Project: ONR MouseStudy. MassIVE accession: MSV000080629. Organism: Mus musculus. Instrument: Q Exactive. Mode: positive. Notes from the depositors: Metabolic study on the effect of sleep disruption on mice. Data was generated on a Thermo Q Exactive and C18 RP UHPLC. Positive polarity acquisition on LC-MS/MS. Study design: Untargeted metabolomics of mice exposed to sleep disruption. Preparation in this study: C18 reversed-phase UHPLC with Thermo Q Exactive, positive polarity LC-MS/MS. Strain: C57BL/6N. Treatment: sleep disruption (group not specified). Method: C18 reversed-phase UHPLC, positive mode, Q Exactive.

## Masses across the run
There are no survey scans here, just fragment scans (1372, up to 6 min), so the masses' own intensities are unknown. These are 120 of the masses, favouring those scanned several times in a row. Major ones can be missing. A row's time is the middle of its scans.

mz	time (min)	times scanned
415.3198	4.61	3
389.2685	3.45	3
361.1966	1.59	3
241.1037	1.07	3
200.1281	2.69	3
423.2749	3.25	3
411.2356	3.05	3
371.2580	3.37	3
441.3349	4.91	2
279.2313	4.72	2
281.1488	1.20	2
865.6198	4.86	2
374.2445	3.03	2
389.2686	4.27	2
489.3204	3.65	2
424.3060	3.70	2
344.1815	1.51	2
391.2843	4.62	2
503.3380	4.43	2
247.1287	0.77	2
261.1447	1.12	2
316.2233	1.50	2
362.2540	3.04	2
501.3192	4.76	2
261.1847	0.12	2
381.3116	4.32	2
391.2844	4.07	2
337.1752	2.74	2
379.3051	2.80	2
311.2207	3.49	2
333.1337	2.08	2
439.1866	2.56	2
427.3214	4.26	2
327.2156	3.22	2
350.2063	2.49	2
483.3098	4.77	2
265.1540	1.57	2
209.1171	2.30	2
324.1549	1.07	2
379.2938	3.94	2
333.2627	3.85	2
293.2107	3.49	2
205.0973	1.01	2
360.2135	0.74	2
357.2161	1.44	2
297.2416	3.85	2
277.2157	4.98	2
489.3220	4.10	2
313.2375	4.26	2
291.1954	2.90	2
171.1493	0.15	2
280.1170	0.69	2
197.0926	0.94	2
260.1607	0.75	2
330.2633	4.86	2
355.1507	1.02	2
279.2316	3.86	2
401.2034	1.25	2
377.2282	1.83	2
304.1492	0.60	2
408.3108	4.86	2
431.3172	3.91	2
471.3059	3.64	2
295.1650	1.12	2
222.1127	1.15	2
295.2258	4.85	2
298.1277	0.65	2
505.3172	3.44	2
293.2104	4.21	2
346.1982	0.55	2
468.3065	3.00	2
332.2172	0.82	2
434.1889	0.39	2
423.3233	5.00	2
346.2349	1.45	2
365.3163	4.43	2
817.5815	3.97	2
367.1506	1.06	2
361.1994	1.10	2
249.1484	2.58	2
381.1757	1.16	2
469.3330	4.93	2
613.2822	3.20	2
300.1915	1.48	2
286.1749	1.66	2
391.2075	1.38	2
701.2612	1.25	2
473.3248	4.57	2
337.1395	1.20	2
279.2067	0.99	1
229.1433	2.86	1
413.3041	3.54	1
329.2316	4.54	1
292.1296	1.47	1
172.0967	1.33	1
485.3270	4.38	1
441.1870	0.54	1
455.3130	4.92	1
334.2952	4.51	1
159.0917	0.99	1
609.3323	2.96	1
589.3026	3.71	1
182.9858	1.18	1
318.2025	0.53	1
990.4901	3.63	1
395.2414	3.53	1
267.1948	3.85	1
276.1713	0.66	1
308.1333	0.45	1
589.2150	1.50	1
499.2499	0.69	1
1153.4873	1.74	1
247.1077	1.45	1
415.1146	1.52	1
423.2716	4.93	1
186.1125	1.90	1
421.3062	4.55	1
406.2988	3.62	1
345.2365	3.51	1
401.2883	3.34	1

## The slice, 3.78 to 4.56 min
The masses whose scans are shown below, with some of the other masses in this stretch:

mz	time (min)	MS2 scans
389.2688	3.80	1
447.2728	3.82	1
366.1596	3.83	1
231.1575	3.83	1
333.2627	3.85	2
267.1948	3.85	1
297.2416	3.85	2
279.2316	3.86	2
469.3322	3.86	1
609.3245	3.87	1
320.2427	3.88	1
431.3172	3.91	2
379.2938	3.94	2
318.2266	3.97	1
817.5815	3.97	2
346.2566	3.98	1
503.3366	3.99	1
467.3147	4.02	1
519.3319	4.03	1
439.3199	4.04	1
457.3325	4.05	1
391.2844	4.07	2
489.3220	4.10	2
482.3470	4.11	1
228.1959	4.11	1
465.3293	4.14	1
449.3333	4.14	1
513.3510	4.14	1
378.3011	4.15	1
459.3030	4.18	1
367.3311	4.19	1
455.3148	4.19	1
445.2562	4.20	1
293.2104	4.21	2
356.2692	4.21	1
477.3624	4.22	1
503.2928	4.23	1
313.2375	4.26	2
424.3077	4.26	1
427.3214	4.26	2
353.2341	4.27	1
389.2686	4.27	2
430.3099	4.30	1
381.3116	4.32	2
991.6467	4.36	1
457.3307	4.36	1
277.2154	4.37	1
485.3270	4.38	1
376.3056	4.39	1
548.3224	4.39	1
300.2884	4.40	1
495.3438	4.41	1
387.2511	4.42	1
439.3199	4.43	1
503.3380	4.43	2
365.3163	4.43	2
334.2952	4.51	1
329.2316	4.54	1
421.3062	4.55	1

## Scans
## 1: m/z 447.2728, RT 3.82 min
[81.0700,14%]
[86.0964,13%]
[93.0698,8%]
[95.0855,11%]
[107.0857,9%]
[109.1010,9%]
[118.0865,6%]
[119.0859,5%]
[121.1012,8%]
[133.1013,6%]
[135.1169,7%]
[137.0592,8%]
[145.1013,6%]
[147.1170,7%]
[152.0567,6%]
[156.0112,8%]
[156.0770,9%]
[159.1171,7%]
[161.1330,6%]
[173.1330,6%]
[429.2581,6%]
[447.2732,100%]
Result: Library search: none. No formula scored well. Low-mass fragments fit 173.1330 C13H17+, 161.1330 C12H17+, 159.1171 C12H15+, 147.1170 C11H15+, 145.1013 C11H13+, 135.1169 C10H15+, 133.1013 C10H13+, 119.0859 C9H11+, 118.0865 C5H12NO2+, 109.1010 C8H13+, 107.0857 C8H11+, 95.0855 C7H11+, 93.0698 C7H9+, 86.0964 C5H12N+, 81.0700 C6H9+. Possible markers: 86.0964 (leucine or isoleucine immonium).

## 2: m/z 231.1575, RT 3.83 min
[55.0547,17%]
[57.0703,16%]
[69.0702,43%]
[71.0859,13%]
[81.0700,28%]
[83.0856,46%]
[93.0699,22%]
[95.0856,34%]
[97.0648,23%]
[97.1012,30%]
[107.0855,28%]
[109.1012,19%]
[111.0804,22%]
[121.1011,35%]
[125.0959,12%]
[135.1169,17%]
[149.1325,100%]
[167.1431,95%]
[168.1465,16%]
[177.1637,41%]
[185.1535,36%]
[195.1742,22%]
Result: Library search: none. No formula scored well. Low-mass fragments fit 109.1012 C8H13+, 97.1012 C7H13+, 95.0856 C7H11+, 83.0856 C6H11+, 81.0700 C6H9+, 71.0859 C5H11+, 69.0702 C5H9+.

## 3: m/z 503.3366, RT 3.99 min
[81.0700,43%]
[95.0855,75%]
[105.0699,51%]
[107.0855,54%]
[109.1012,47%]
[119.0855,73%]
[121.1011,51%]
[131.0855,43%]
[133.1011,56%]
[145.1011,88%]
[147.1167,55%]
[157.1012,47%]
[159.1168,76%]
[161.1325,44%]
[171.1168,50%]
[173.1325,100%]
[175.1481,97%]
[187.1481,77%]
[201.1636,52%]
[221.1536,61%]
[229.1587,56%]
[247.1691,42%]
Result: [M+H]+ of C30H46O6. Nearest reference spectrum ilexgeninA, C1C=C2C3C(C(=O)O)(CCC(C)C3(C)O)CCC2(C)C2(C)CCC3C(C)(CCC(O)C3(C)C(=O)O)C12; the fit is partial, so an isomer is as likely. Compound class: Lipids and lipid-like molecules / Prenol lipids.
Peaks:
- 81.0700: C6H9+
- 95.0855: C7H11+
- 105.0699: C8H9+
- 107.0855: C8H11+
- 109.1012: C8H13+
- 119.0855: C9H11+
- 131.0855: C10H11+
- 133.1011: C10H13+
- 145.1011: C11H13+
- 147.1167: C11H15+
- 157.1012: C12H13+
- 159.1168: C12H15+
- 161.1325: C12H17+
- 171.1168: C13H15+
- 173.1325: C13H17+
- 175.1481: C13H19+
- 187.1481: C14H19+
- 201.1636: C15H21+
- 221.1536: C14H21O2+
- 247.1691: C16H23O2+

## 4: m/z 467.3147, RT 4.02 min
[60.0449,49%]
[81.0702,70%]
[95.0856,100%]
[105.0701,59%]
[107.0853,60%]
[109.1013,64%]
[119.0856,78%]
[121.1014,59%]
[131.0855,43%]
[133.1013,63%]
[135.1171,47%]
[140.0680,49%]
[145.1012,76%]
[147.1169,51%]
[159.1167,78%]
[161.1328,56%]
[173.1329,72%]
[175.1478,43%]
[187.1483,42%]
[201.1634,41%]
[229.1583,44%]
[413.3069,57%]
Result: Comes out with scan 3, and together they fit one molecule, C30H46O6, as [M+H]+ there and [M+H-2H2O]+ here. The ion is then C30H43O4+.
Peaks:
- 81.0702: C6H9+
- 95.0856: C7H11+
- 105.0701: C8H9+
- 107.0853: C8H11+
- 109.1013: C8H13+
- 119.0856: C9H11+
- 131.0855: C10H11+
- 133.1013: C10H13+
- 135.1171: C10H15+
- 145.1012: C11H13+
- 147.1169: C11H15+
- 159.1167: C12H15+
- 161.1328: C12H17+
- 173.1329: C13H17+
- 175.1478: C13H19+
- 187.1483: C14H19+
- 201.1634: C15H21+
- 229.1583: C16H21O+
- 413.3069: C27H41O3+ loss of C3H2O

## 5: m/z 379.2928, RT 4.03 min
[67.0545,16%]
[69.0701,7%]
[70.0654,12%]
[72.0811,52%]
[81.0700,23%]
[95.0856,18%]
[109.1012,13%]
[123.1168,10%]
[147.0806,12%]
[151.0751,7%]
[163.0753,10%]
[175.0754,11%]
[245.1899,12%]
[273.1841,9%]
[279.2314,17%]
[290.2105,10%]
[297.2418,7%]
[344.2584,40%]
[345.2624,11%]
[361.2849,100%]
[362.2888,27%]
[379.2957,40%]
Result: Best ion formula, uncertain: C22H39N2O3+. (p = 0.79).
Peaks:
- 67.0545: C5H7+
- 69.0701: C5H9+
- 70.0654: C4H8N+
- 72.0811: C4H10N+
- 81.0700: C6H9+
- 95.0856: C7H11+
- 109.1012: C8H13+
- 123.1168: C9H15+
- 147.0806: C10H11O+
- 151.0751: C9H11O2+
- 163.0753: C10H11O2+
- 175.0754: C11H11O2+
- 245.1899: C17H25O+
- 279.2314: C18H31O2+
- 290.2105: C18H28NO2+ loss of C4H11NO
- 297.2418: C18H33O3+ loss of C4H6N2
- 344.2584: C22H34NO2+ loss of H2O + NH3
- 361.2849: C22H37N2O2+ loss of H2O
- 379.2957: C22H39N2O3+ (precursor)

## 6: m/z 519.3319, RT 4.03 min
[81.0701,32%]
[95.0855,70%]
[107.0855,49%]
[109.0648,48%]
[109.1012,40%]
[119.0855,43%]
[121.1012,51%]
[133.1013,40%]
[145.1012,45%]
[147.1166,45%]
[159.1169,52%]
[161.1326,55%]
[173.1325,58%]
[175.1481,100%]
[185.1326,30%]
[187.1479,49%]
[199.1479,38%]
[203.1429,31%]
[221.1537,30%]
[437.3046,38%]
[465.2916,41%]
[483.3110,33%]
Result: Likely formula C30H46O7 ([M+H]+, ion C30H47O7+). (p = 0.83).
Peaks:
- 81.0701: C6H9+
- 95.0855: C7H11+
- 107.0855: C8H11+
- 109.0648: C7H9O+
- 109.1012: C8H13+
- 119.0855: C9H11+
- 133.1013: C10H13+
- 145.1012: C11H13+
- 147.1166: C11H15+
- 159.1169: C12H15+
- 161.1326: C12H17+
- 173.1325: C13H17+
- 175.1481: C13H19+
- 185.1326: C14H17+
- 187.1479: C14H19+
- 199.1479: C15H19+
- 203.1429: C14H19O+
- 221.1537: C14H21O2+
- 437.3046: C29H41O3+
- 483.3110: C30H43O5+ loss of 2 H2O

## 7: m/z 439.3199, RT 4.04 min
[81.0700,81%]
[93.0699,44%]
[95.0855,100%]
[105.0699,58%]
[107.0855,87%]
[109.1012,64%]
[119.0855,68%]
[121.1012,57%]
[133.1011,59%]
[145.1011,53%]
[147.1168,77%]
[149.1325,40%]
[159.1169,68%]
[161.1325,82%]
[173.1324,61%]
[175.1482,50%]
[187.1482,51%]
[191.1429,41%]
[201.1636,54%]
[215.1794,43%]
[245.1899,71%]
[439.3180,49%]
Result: Ion formula C29H43O3+; adduct and structure open. (p = 0.96).
Peaks:
- 81.0700: C6H9+
- 93.0699: C7H9+
- 95.0855: C7H11+
- 105.0699: C8H9+
- 107.0855: C8H11+
- 109.1012: C8H13+
- 119.0855: C9H11+
- 133.1011: C10H13+
- 145.1011: C11H13+
- 147.1168: C11H15+
- 149.1325: C11H17+
- 159.1169: C12H15+
- 161.1325: C12H17+
- 173.1324: C13H17+
- 175.1482: C13H19+
- 187.1482: C14H19+
- 191.1429: C13H19O+
- 201.1636: C15H21+
- 215.1794: C16H23+
- 245.1899: C17H25O+
- 439.3180: C29H43O3+ (precursor)
Chance of each structure:
- 0.06 CC(=O)C1CCC2(C(=O)O)CCC3(C)C(CCC4C5(C)CCC(=O)C(C)(C)C5CCC43C)C12 as [M+H-H2O]+
- 0.04 C=C(C=O)C1CCC2(C=O)CCC3(C)C(CCC4C5(C)CCC(=O)C(C)C5CCC43C)C12 as [M+H]+
- 0.90 none of these

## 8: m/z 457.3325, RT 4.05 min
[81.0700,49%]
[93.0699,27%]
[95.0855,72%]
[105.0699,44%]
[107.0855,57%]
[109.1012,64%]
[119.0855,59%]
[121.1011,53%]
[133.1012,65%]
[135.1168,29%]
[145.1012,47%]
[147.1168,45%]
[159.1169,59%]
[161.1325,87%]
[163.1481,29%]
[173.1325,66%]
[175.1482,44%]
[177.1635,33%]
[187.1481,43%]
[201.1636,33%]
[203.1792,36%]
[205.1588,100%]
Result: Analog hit: 3-Hydroxy-11-ursen-28,13-olide | CC1CCC23CCC4(C)C5(C)CCC6C(C)(C)C(O)CCC6(C)C5C=CC4(OC2=O)C3C1C | [M+H]+ | delta +1.9793 | +O -CH2. (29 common, 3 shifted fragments) Formula C29H44O4, [M+H]+. The link is tentative.
Peaks:
- 81.0700: C6H9+
- 93.0699: C7H9+
- 95.0855: C7H11+
- 105.0699: C8H9+
- 107.0855: C8H11+
- 109.1012: C8H13+
- 119.0855: C9H11+
- 133.1012: C10H13+
- 135.1168: C10H15+
- 145.1012: C11H13+
- 147.1168: C11H15+
- 159.1169: C12H15+
- 161.1325: C12H17+
- 163.1481: C12H19+
- 173.1325: C13H17+
- 175.1482: C13H19+
- 177.1635: C13H21+
- 187.1481: C14H19+
- 201.1636: C15H21+
- 203.1792: C15H23+
- 205.1588: C14H21O+

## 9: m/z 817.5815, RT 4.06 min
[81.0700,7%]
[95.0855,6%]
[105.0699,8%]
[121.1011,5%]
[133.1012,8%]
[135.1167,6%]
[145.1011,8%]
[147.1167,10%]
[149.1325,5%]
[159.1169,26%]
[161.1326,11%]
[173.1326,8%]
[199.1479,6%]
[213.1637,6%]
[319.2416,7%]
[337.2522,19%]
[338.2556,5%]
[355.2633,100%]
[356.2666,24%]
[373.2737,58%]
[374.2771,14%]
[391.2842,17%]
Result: Ion formula C48H81O10+; adduct and structure open. (p = 1.00). Likely class: Steroids and steroid derivatives.
Peaks:
- 81.0700: C6H9+
- 95.0855: C7H11+
- 105.0699: C8H9+
- 133.1012: C10H13+
- 135.1167: C10H15+
- 145.1011: C11H13+
- 147.1167: C11H15+
- 149.1325: C11H17+
- 159.1169: C12H15+
- 161.1326: C12H17+
- 173.1326: C13H17+
- 199.1479: C15H19+
- 213.1637: C16H21+
- 319.2416: C24H31+
- 337.2522: C24H33O+
- 355.2633: C24H35O2+
- 373.2737: C24H37O3+
- 391.2842: C24H39O4+

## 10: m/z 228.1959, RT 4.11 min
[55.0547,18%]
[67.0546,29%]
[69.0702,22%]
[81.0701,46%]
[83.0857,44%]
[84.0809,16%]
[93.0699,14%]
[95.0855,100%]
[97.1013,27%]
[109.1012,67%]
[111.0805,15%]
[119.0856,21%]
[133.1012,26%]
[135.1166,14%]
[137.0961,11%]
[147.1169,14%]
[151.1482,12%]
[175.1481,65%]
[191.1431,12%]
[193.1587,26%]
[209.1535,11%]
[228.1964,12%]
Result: Ion formula C13H26NO2+; adduct and structure open. (p = 1.00). Likely class: Fatty Acyls.
Peaks:
- 55.0547: C4H7+
- 67.0546: C5H7+
- 69.0702: C5H9+
- 81.0701: C6H9+
- 83.0857: C6H11+
- 84.0809: C5H10N+
- 93.0699: C7H9+
- 95.0855: C7H11+
- 97.1013: C7H13+
- 109.1012: C8H13+
- 111.0805: C7H11O+
- 119.0856: C9H11+
- 133.1012: C10H13+
- 135.1166: C10H15+
- 147.1169: C11H15+
- 151.1482: C11H19+ loss of C2H7NO2
- 175.1481: C13H19+ loss of 2 H2O + NH3
- 193.1587: C13H21O+ loss of H2O + NH3
- 228.1964: C13H26NO2+ (precursor)

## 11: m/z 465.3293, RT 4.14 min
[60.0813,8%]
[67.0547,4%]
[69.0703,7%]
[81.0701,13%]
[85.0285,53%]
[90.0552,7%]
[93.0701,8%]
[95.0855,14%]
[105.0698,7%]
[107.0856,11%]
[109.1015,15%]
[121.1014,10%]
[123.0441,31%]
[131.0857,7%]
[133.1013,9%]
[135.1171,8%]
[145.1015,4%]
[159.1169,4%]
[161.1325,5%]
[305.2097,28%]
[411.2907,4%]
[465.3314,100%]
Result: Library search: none. No formula scored well. Low-mass fragments fit 161.1325 C12H17+, 159.1169 C12H15+, 145.1015 C11H13+, 135.1171 C10H15+, 133.1013 C10H13+, 131.0857 C10H11+, 109.1015 C8H13+, 107.0856 C8H11+, 105.0698 C8H9+, 95.0855 C7H11+, 93.0701 C7H9+, 90.0552 C3H8NO2+, 85.0285 C4H5O2+, 81.0701 C6H9+, 69.0703 C5H9+, 67.0547 C5H7+, 60.0813 C3H10N+. Possible markers: 85.0285 (the acylcarnitine marker).

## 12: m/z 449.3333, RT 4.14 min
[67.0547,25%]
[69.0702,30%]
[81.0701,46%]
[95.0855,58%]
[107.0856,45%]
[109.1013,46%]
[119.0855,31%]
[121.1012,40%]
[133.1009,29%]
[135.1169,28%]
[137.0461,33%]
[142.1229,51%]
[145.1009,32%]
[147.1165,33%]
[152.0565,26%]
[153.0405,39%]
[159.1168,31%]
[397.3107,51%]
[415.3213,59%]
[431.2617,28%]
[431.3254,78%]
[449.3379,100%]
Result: Best ion formula, uncertain: C26H45N2O4+. A better scan would help confirm this. (p = 0.86).
Peaks:
- 67.0547: C5H7+
- 69.0702: C5H9+
- 81.0701: C6H9+
- 95.0855: C7H11+
- 107.0856: C8H11+
- 109.1013: C8H13+
- 119.0855: C9H11+
- 133.1009: C10H13+
- 135.1169: C10H15+
- 137.0461: C7H7NO2+•
- 142.1229: C8H16NO+
- 145.1009: C11H13+
- 147.1165: C11H15+
- 159.1168: C12H15+
- 431.3254: C26H43N2O3+ loss of H2O
- 449.3379: C26H45N2O4+ (precursor)

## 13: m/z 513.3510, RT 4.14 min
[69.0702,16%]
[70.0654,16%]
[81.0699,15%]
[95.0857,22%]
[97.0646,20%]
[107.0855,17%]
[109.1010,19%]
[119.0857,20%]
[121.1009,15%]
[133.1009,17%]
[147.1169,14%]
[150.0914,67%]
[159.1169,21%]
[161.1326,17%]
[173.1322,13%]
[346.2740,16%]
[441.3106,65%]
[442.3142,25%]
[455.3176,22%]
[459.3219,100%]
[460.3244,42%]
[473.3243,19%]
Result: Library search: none. Tentative formulas, best first: C27H49N2O7+ 0.12. Losses from the precursor: 3 H2O to 459.3219. Low-mass fragments fit 173.1322 C13H17+, 161.1326 C12H17+, 159.1169 C12H15+, 147.1169 C11H15+, 133.1009 C10H13+, 119.0857 C9H11+, 109.1010 C8H13+, 107.0855 C8H11+, 95.0857 C7H11+, 81.0699 C6H9+, 70.0654 C4H8N+, 69.0702 C5H9+. Possible markers: 70.0654 (proline immonium).

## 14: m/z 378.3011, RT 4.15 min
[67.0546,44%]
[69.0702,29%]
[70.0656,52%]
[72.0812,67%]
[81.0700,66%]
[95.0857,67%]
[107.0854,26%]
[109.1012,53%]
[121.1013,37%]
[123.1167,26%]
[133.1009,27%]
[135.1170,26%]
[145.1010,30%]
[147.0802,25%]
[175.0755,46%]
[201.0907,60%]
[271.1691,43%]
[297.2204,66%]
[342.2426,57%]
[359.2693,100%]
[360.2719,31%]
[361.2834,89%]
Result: Best ion formula, uncertain: C23H40NO3+. The call may need more than this one scan. (p = 0.54).
Peaks:
- 67.0546: C5H7+
- 69.0702: C5H9+
- 70.0656: C4H8N+
- 72.0812: C4H10N+
- 81.0700: C6H9+
- 95.0857: C7H11+
- 107.0854: C8H11+
- 109.1012: C8H13+
- 123.1167: C9H15+
- 133.1009: C10H13+
- 135.1170: C10H15+
- 145.1010: C11H13+
- 147.0802: C10H11O+
- 175.0755: C11H11O2+
- 201.0907: C13H13O2+
- 297.2204: C21H29O+

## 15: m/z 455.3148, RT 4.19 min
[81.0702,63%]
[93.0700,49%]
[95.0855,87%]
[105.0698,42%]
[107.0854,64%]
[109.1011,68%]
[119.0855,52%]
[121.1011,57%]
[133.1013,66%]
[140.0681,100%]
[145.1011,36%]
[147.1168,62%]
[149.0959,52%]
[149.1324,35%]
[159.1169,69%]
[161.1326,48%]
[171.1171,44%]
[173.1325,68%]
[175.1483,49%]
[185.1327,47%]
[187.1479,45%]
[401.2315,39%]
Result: Ion formula C29H43O4+; adduct and structure open. (p = 1.00).
Peaks:
- 81.0702: C6H9+
- 93.0700: C7H9+
- 95.0855: C7H11+
- 105.0698: C8H9+
- 107.0854: C8H11+
- 109.1011: C8H13+
- 119.0855: C9H11+
- 133.1013: C10H13+
- 145.1011: C11H13+
- 147.1168: C11H15+
- 149.0959: C10H13O+
- 149.1324: C11H17+
- 159.1169: C12H15+
- 161.1326: C12H17+
- 171.1171: C13H15+
- 173.1325: C13H17+
- 175.1483: C13H19+
- 185.1327: C14H17+
- 187.1479: C14H19+

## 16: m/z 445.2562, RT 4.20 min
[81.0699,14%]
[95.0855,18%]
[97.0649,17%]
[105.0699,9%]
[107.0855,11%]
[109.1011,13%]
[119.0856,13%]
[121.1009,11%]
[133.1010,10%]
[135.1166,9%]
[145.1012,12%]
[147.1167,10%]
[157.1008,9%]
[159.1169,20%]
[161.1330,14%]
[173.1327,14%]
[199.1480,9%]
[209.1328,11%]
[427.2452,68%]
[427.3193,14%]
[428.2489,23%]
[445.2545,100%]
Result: Best ion formula, uncertain: C24H38NaO6+. (p = 0.66). Likely class: Steroids and steroid derivatives.
Peaks:
- 81.0699: C6H9+
- 95.0855: C7H11+
- 97.0649: C6H9O+
- 105.0699: C8H9+
- 107.0855: C8H11+
- 109.1011: C8H13+
- 119.0856: C9H11+
- 133.1010: C10H13+
- 135.1166: C10H15+
- 145.1012: C11H13+
- 147.1167: C11H15+
- 157.1008: C12H13+
- 159.1169: C12H15+
- 161.1330: C12H17+
- 173.1327: C13H17+
- 199.1480: C15H19+
- 209.1328: C16H17+
- 427.2452: C24H36NaO5+ loss of H2O
- 445.2545: C24H38NaO6+ (precursor)

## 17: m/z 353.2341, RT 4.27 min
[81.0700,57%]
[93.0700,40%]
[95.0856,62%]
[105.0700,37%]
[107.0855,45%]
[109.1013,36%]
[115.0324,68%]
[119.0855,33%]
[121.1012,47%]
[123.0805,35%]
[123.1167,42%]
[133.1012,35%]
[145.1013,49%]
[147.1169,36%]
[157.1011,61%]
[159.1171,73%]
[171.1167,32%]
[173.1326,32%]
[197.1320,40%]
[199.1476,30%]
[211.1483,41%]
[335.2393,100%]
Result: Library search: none. No formula scored well. Low-mass fragments fit 173.1326 C13H17+, 159.1171 C12H15+, 147.1169 C11H15+, 145.1013 C11H13+, 133.1012 C10H13+, 123.1167 C9H15+, 119.0855 C9H11+, 109.1013 C8H13+, 107.0855 C8H11+, 105.0700 C8H9+, 95.0856 C7H11+, 93.0700 C7H9+, 81.0700 C6H9+.

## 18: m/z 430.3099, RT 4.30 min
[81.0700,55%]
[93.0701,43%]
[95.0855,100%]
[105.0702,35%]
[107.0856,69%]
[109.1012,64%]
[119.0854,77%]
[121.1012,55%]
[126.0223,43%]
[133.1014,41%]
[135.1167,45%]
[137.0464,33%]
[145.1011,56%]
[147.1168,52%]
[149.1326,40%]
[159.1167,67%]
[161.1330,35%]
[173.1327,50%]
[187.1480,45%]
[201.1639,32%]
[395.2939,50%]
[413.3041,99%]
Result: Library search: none. No formula scored well. Low-mass fragments fit 173.1327 C13H17+, 161.1330 C12H17+, 159.1167 C12H15+, 149.1326 C11H17+, 147.1168 C11H15+, 145.1011 C11H13+, 135.1167 C10H15+, 133.1014 C10H13+, 119.0854 C9H11+, 109.1012 C8H13+, 107.0856 C8H11+, 105.0702 C8H9+, 95.0855 C7H11+, 93.0701 C7H9+, 81.0700 C6H9+.

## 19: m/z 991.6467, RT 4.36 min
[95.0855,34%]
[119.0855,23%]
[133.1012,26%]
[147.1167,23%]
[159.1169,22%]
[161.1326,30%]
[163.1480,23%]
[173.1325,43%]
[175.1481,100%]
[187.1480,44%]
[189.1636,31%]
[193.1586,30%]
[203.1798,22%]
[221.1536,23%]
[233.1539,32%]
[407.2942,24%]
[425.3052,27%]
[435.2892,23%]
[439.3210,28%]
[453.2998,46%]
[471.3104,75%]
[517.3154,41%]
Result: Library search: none. No formula scored well. Low-mass fragments fit 173.1325 C13H17+, 163.1480 C12H19+, 161.1326 C12H17+, 159.1169 C12H15+, 147.1167 C11H15+, 133.1012 C10H13+, 119.0855 C9H11+, 95.0855 C7H11+.

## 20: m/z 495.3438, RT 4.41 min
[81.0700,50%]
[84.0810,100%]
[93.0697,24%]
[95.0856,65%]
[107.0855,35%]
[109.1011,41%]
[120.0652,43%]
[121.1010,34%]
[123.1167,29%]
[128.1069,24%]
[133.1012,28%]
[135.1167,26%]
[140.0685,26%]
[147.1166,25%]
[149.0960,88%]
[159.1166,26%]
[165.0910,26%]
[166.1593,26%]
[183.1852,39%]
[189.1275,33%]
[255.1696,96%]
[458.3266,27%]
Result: Best ion formula, uncertain: C27H47N2O6+. A better scan would help confirm this. (p = 0.81).
Peaks:
- 81.0700: C6H9+
- 84.0810: C5H10N+
- 93.0697: C7H9+
- 95.0856: C7H11+
- 107.0855: C8H11+
- 109.1011: C8H13+
- 120.0652: C4H10NO3+
- 123.1167: C9H15+
- 128.1069: C7H14NO+
- 133.1012: C10H13+
- 135.1167: C10H15+
- 147.1166: C11H15+
- 149.0960: C10H13O+
- 159.1166: C12H15+
- 165.0910: C10H13O2+
- 166.1593: C11H20N+
- 183.1852: C11H23N2+
- 189.1275: C13H17O+
- 255.1696: C13H23N2O3+

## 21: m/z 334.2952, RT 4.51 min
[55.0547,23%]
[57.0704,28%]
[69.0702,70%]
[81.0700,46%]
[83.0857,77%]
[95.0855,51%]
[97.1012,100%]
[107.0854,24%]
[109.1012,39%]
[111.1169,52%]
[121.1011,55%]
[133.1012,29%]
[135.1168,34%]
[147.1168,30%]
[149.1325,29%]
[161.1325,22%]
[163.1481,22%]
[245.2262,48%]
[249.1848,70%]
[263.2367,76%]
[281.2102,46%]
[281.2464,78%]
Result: [M+NH4]+ of C18H36O4; probably 9,10-Dihydroxystearic acid, CCCCCCCCC(O)C(O)CCCCCCCC(=O)O or a near isomer. (p = 0.88). Likely class: Fatty Acyls.
Peaks:
- 55.0547: C4H7+
- 57.0704: C4H9+
- 69.0702: C5H9+
- 81.0700: C6H9+
- 83.0857: C6H11+
- 95.0855: C7H11+
- 97.1012: C7H13+
- 107.0854: C8H11+
- 109.1012: C8H13+
- 111.1169: C8H15+
- 133.1012: C10H13+
- 135.1168: C10H15+
- 147.1168: C11H15+
- 149.1325: C11H17+
- 161.1325: C12H17+
- 163.1481: C12H19+
- 245.2262: C18H29+
- 263.2367: C18H31O+
- 281.2464: C18H33O2+ loss of 2 H2O + NH3
Chance of each structure for C18H36O4 [M+NH4]+:
- 0.47 9,10-Dihydroxystearic acid, CCCCCCCCC(O)C(O)CCCCCCCC(=O)O
- 0.05 9,18-dihydroxyoctadecanoic acid, O=C(O)CCCCCCCC(O)CCCCCCCCCO
- 0.04 10,11-dihydroxy stearic acid, CCCCCCCC(O)C(O)CCCCCCCCC(=O)O
- 0.04 10,18-dihydroxyoctadecanoic acid, O=C(O)CCCCCCCCC(O)CCCCCCCCO
- 0.03 8,10-dihydroxyoctadecanoic acid, CCCCCCCCC(O)CC(O)CCCCCCC(=O)O
- 0.37 none of these

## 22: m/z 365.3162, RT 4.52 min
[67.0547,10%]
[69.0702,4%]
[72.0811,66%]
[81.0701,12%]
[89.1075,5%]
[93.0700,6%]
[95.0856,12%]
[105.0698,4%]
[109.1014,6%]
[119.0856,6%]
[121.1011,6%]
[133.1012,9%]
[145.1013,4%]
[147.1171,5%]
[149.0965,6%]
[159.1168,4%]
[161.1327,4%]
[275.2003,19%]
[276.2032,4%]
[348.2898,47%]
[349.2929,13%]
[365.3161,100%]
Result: A weak lead: FA 18:3;O amide of putrescine, C22H40N2O2, [M+H]+. (p = 0.54).
Peaks:
- 67.0547: C5H7+
- 69.0702: C5H9+
- 72.0811: C4H10N+
- 81.0701: C6H9+
- 89.1075: C4H13N2+
- 93.0700: C7H9+
- 95.0856: C7H11+
- 105.0698: C8H9+
- 109.1014: C8H13+
- 119.0856: C9H11+
- 133.1012: C10H13+
- 145.1013: C11H13+
- 147.1171: C11H15+
- 149.0965: C10H13O+
- 159.1168: C12H15+
- 161.1327: C12H17+
- 348.2898: C22H38NO2+ loss of NH3
- 365.3161: C22H41N2O2+ (precursor)

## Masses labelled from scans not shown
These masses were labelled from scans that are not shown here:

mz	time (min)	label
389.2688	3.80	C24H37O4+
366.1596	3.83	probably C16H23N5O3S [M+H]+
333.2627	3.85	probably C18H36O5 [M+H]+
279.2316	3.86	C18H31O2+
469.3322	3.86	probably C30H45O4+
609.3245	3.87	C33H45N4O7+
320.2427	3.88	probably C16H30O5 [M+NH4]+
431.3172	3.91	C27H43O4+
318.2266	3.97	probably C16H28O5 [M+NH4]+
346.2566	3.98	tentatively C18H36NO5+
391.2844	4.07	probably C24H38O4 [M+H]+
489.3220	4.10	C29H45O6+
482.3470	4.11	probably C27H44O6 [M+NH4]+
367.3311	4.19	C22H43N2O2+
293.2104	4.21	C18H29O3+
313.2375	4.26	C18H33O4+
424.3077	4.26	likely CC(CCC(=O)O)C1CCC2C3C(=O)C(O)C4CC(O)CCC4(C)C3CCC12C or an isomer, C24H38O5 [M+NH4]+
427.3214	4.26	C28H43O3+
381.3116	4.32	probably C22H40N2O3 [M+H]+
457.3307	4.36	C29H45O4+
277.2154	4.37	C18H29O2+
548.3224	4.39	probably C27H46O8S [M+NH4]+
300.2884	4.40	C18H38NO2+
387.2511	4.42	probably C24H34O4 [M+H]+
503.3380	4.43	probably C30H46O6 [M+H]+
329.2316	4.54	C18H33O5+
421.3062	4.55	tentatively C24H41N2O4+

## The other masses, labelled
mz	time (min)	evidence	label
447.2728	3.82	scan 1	unknown
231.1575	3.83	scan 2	unknown
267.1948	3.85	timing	probably [M+H-2H2O]+ of the molecule that gives 320.2427 (C16H30O5)
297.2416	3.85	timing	probably [M+H-2H2O]+ of the molecule that gives 333.2627 (C18H36O5)
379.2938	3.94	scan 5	tentatively C22H39N2O3+
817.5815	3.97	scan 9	C48H81O10+
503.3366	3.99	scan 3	tentatively ilexgeninA or an isomer, C30H46O6 [M+H]+
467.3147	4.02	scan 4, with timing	probably [M+H-2H2O]+ of the molecule that gives 503.3366 (tentatively ilexgeninA or an isomer)
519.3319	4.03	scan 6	probably C30H46O7 [M+H]+
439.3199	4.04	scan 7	C29H43O3+
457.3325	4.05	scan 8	probably C29H44O4 [M+H]+
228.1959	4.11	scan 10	C13H26NO2+
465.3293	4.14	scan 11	unknown
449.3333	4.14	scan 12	tentatively C26H45N2O4+
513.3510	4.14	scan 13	unknown
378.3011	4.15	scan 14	tentatively C23H40NO3+
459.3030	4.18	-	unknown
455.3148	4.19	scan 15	C29H43O4+
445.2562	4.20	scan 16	tentatively C24H38NaO6+
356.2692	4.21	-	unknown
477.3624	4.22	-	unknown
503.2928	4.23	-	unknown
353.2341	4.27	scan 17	unknown
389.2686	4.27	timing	probably [M+H-H2O]+ of the molecule that gives 424.3077 (C24H38O5)
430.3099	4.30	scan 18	unknown
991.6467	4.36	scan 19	unknown
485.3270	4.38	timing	probably [M+H-H2O]+ of the molecule that gives 503.3380 (C30H46O6)
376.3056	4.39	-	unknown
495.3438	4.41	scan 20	tentatively C27H47N2O6+
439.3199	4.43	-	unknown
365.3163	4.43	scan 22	tentatively FA 18:3;O amide of putrescine, C22H40N2O2 [M+H]+
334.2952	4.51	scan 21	likely 9,10-Dihydroxystearic acid or an isomer, C18H36O4 [M+NH4]+

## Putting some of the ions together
- At 3.85 min, 2 masses probably come from one molecule, C18H36O5: 333.2627 [M+H]+ and 297.2416 [M+H-2H2O]+.
- At 3.88 min, 2 masses probably come from one molecule, C16H30O5: 320.2427 [M+NH4]+ and 267.1948 [M+H-2H2O]+.
- At 3.99 min, 2 masses probably come from one molecule, tentatively ilexgeninA or an isomer (C30H46O6): 503.3366 [M+H]+ and 467.3147 [M+H-2H2O]+.
- At 4.26 min, 2 masses probably come from one molecule, likely CC(CCC(=O)O)C1CCC2C3C(=O)C(O)C4CC(O)CCC4(C)C3CCC12C or an isomer (C24H38O5): 424.3077 [M+NH4]+ and 389.2686 [M+H-H2O]+.
- At 4.43 min, 2 masses probably come from one molecule, C30H46O6: 503.3380 [M+H]+ and 485.3270 [M+H-H2O]+.